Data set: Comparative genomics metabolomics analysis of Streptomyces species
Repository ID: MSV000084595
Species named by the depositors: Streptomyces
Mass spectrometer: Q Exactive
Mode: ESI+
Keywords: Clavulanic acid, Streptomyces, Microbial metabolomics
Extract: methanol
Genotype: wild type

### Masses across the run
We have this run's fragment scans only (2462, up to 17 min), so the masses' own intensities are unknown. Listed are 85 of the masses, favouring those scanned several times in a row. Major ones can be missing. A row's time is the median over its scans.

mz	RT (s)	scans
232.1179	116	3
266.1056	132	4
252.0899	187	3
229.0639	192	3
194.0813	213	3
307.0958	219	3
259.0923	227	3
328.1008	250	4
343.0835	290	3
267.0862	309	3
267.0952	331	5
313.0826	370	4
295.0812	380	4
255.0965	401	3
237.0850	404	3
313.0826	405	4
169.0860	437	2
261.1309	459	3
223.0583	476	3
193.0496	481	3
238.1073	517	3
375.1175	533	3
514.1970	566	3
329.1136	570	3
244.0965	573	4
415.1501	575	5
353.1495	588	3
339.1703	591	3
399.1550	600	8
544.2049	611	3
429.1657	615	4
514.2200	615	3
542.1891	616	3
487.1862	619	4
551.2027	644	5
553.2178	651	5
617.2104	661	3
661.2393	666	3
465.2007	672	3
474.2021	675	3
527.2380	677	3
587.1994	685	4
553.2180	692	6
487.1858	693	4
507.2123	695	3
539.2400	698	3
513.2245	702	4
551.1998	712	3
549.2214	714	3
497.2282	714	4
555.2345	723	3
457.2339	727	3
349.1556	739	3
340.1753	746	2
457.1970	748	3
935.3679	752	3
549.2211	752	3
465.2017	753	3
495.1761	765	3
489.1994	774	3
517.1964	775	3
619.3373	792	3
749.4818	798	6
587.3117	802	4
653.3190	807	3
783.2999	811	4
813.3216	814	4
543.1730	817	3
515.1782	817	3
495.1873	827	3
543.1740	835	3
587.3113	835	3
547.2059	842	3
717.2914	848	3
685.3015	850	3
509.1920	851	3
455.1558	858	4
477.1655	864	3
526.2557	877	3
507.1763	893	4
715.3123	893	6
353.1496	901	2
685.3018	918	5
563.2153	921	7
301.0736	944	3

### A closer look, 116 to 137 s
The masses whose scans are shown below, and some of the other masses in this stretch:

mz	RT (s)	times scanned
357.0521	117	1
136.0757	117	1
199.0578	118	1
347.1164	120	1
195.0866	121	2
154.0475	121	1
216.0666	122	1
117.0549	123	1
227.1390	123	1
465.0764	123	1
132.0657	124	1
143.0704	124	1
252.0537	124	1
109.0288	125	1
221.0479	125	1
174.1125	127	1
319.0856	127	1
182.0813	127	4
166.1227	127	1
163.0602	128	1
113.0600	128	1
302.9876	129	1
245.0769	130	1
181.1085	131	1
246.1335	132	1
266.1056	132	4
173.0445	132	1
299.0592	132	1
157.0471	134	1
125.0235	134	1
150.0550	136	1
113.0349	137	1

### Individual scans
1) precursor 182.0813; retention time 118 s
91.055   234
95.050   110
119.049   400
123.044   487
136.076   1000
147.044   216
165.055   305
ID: Tyrosine, C9H11NO3, [M+H]+, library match (level 2). SMILES NC(Cc1ccc(O)cc1)C(=O)O.
Annotated peaks:
91.055 C7H7+
95.050 C6H7O+
119.049 C8H7O+
123.044 C7H7O2+
136.076 C8H10NO+
147.044 C9H7O2+
165.055 C9H9O3+

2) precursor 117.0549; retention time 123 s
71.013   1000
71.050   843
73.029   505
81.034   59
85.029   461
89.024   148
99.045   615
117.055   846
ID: Likely formula C5H8O3 ([M+H]+, ion C5H9O3+).
Annotated peaks:
71.013 C3H3O2+
71.050 C4H7O+
73.029 C3H5O2+
81.034 C5H5O+
85.029 C4H5O2+
89.024 C3H5O3+
99.045 C5H7O2+
117.055 precursor

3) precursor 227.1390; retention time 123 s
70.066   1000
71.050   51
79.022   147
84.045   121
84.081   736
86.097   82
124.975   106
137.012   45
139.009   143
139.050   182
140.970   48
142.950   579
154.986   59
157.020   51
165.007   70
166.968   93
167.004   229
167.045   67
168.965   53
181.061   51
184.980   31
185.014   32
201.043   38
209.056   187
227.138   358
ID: Likely formula C11H18N2O3 ([M+H]+, ion C11H19N2O3+).
Annotated peaks:
70.066 C4H8N+
71.050 C4H7O+
84.045 C4H6NO+
84.081 C5H10N+
86.097 C5H12N+
139.050 C6H7N2O2+
227.138 precursor

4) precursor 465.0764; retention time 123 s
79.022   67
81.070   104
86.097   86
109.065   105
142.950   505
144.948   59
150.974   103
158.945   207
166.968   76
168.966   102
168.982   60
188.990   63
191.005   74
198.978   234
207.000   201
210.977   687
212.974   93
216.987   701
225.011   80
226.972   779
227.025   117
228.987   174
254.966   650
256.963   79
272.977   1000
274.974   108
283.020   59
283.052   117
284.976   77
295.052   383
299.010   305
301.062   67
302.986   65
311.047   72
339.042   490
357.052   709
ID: By mass alone: 109.065 C7H9O+, 86.097 C5H12N+, 81.070 C6H9+.

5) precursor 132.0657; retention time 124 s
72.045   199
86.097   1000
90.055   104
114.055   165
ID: Likely formula C5H9NO3 ([M+H]+, ion C5H10NO3+). Some main peaks are unassigned, so the spectrum may be mixed.

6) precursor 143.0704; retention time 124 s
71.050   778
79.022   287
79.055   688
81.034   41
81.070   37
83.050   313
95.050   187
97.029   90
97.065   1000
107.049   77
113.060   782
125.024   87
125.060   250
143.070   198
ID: Likely formula C7H10O3 ([M+H]+, ion C7H11O3+).
Annotated peaks:
71.050 C4H7O+
79.055 C6H7+
81.034 C5H5O+
83.050 C5H7O+
95.050 C6H7O+
97.029 C5H5O2+
97.065 C6H9O+
107.049 C7H7O+
113.060 C6H9O2+
125.060 C7H9O2+
143.070 precursor

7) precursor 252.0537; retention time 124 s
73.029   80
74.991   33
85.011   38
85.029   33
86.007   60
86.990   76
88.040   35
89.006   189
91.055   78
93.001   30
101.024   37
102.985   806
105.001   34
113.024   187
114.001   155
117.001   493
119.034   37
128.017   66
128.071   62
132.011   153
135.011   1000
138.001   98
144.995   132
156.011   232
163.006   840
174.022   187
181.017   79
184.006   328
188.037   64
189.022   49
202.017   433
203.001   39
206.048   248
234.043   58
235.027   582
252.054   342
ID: Likely formula C8H13NO6S ([M+H]+, ion C8H14NO6S+). Likely class: Carboxylic acids and derivatives.
Annotated peaks:
73.029 C3H5O2+
86.007 C3H4NS+
86.990 C3H3OS+
89.006 C3H5OS+
91.055 C7H7+
102.985 C3H3O2S+
113.024 C5H5O3+
114.001 C4H4NOS+
117.001 C4H5O2S+
128.017 C5H6NOS+
128.071 C6H10NO2+
132.011 C4H6NO2S+
135.011 C4H7O3S+
138.001 C6H4NOS+
144.995 C5H5O3S+
156.011 C6H6NO2S+
163.006 C5H7O4S+
174.022 C6H8NO3S+
181.017 C5H9O5S+
184.006 C7H6NO3S+
188.037 C7H10NO3S+
189.022 C7H9O4S+
202.017 C7H8NO4S+
206.048 C7H12NO4S+
234.043 C8H12NO5S+
235.027 C8H11O6S+
252.054 precursor
Candidates for C8H13NO6S [M+H]+, with the chance of each:
COC(=O)CC(SCC(N)C(=O)O)C(=O)O (11%)
COC(=O)C(CC(=O)O)SCC(N)C(=O)O (9%)
something else (80%)

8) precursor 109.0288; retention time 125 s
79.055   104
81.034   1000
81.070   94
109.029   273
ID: Ion formula C6H5O2+; adduct and structure open.
Annotated peaks:
81.034 C5H5O+
109.029 precursor
Candidates, with the chance of each:
1,4-benzoquinone, O=C1C=CC(=O)C=C1 as [M+H]+ (23%)
1,2-Benzoquinone, O=C1C=CC=CC1=O as [M+H]+ (15%)
5-Hydroxymethyl-2-furancarboxaldehyde, O=Cc1ccc(CO)o1 as [M+H-H2O]+ (14%)
Pyrogallol, Oc1cccc(O)c1O as [M+H-H2O]+ (4%)
Hydroxyquinol, Oc1ccc(O)c(O)c1 as [M+H-H2O]+ (3%)
something else (41%)

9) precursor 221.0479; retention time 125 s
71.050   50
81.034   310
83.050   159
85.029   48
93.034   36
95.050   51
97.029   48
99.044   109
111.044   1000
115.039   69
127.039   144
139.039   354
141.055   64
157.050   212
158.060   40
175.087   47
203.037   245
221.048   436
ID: Best ion formula, uncertain: C8H13O5S+.
Annotated peaks:
71.050 C4H7O+
81.034 C5H5O+
83.050 C5H7O+
85.029 C4H5O2+
95.050 C6H7O+
97.029 C5H5O2+
99.044 C5H7O2+
111.044 C6H7O2+
115.039 C5H7O3+
127.039 C6H7O3+
139.039 C7H7O3+
141.055 C7H9O3+
157.050 C7H9O4+
203.037 C8H11O4S+
221.048 precursor

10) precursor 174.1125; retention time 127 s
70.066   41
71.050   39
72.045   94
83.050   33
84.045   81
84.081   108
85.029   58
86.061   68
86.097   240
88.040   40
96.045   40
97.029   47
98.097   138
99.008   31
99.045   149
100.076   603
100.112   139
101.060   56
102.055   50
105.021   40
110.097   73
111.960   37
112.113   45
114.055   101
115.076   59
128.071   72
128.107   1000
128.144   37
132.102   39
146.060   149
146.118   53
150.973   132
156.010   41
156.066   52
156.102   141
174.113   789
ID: Likely formula C8H15NO3 ([M+H]+, ion C8H16NO3+).
Annotated peaks:
70.066 C4H8N+
72.045 C3H6NO+
84.045 C4H6NO+
84.081 C5H10N+
85.029 C4H5O2+
86.061 C4H8NO+
86.097 C5H12N+
97.029 C5H5O2+
98.097 C6H12N+
99.045 C5H7O2+
100.076 C5H10NO+
100.112 C6H14N+
101.060 C5H9O2+
102.055 C4H8NO2+
110.097 C7H12N+
112.113 C7H14N+
114.055 C5H8NO2+
115.076 C6H11O2+
128.071 C6H10NO2+
128.107 C7H14NO+
146.118 C7H16NO2+
156.102 C8H14NO2+
174.113 precursor

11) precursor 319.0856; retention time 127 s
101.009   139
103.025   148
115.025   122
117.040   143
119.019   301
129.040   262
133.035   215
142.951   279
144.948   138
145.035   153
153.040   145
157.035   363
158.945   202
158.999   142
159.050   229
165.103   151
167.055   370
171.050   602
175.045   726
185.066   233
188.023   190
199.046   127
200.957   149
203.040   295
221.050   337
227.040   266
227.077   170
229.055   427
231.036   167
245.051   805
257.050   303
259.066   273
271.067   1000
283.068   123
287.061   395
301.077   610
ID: Precursor loses CH4O to 287.061. By mass alone: 165.103 C9H13N2O+.

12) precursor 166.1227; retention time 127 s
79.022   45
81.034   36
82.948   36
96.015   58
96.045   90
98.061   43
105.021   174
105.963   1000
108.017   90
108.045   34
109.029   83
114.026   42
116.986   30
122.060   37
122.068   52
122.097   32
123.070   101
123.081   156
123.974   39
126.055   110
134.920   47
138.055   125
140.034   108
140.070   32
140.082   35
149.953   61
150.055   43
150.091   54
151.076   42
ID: Best ion formula, uncertain: C10H16NO+. Some main peaks are unassigned, so the spectrum may be mixed.

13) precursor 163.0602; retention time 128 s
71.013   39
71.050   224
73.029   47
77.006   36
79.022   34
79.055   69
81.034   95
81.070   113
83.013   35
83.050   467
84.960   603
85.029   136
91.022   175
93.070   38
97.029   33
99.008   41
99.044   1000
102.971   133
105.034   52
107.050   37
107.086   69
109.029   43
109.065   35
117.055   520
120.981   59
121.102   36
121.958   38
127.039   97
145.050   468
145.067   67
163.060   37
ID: Ion formula C6H11O5+; adduct and structure open.
Annotated peaks:
71.050 C4H7O+
73.029 C3H5O2+
81.034 C5H5O+
83.050 C5H7O+
85.029 C4H5O2+
99.008 C4H3O3+
99.044 C5H7O2+
109.029 C6H5O2+
117.055 C5H9O3+
127.039 C6H7O3+
145.050 C6H9O4+
163.060 precursor

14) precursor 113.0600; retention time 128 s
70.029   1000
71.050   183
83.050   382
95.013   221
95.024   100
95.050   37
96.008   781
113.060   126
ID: Ion formula C6H9O2+; adduct and structure open. Possibly formed in the source.

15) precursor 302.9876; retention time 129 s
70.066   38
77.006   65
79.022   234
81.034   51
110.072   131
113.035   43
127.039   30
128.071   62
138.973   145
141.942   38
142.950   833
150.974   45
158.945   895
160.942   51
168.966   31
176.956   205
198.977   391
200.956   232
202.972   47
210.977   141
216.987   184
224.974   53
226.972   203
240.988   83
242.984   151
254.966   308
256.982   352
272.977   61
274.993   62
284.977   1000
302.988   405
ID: Likely inorganic or metal-containing ion.

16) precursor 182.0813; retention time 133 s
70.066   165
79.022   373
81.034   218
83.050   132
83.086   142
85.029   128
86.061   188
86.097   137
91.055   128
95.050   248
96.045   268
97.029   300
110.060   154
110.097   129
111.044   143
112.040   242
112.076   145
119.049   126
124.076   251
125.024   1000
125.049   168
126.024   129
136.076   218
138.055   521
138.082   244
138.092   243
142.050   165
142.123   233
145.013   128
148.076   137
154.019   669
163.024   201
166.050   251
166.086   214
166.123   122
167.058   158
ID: Likely formula C9H11NO3 ([M+H]+, ion C9H12NO3+).
Annotated peaks:
70.066 C4H8N+
81.034 C5H5O+
83.050 C5H7O+
83.086 C6H11+
85.029 C4H5O2+
86.061 C4H8NO+
91.055 C7H7+
95.050 C6H7O+
96.045 C5H6NO+
97.029 C5H5O2+
110.060 C6H8NO+
110.097 C7H12N+
111.044 C6H7O2+
112.040 C5H6NO2+
112.076 C6H10NO+
119.049 C8H7O+
124.076 C7H10NO+
125.024 C6H5O3+
136.076 C8H10NO+
138.055 C7H8NO2+
138.092 C8H12NO+
142.050 C6H8NO3+
166.050 C8H8NO3+
167.058 C8H9NO3+•

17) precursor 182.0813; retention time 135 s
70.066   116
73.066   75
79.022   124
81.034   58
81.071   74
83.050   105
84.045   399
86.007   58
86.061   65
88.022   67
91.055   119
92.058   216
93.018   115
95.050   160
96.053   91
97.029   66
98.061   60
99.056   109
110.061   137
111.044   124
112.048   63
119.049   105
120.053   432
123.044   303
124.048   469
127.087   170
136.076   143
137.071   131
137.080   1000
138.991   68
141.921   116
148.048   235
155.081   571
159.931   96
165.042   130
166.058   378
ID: Ion formula C9H12NO3+; adduct and structure open. Some main peaks are unassigned, so the spectrum may be mixed.

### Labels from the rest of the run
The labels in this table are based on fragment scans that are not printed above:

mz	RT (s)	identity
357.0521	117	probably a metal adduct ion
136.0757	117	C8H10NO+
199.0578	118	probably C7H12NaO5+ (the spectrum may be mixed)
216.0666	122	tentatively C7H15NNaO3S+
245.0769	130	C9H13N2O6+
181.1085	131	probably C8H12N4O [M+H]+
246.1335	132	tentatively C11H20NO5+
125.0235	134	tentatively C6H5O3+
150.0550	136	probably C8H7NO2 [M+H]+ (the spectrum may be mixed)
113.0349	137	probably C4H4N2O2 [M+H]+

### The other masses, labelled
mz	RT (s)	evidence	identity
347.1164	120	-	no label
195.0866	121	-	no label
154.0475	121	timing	probably [M+Na]+ of the molecule that gives 132.0657 (C5H9NO3)
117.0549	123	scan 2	probably C5H8O3 [M+H]+
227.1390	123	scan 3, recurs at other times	probably C11H18N2O3 [M+H]+ (perhaps background, or a peak's tail)
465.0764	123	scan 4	no label
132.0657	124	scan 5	probably C5H9NO3 [M+H]+ (the spectrum may be mixed)
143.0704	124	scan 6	probably C7H10O3 [M+H]+
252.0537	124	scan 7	probably C8H13NO6S [M+H]+
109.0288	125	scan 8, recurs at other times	C6H5O2+ (perhaps background, or a peak's tail)
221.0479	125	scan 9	tentatively C8H13O5S+
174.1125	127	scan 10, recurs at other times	probably C8H15NO3 [M+H]+ (perhaps background, or a peak's tail)
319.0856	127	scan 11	no label
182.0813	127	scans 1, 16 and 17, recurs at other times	putatively Tyrosine, C9H11NO3 [M+H]+ (perhaps background, or a peak's tail)
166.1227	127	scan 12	tentatively C10H16NO+ (the spectrum may be mixed)
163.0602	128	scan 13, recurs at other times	C6H11O5+ (perhaps background, or a peak's tail)
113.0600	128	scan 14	probably C6H9O2+
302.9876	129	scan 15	probably an inorganic or metal-containing ion
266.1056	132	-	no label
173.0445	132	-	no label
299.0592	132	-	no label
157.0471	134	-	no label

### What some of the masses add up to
- At 124 s, 2 masses probably come from one molecule, C5H9NO3: 132.0657 [M+H]+ and 154.0475 [M+Na]+.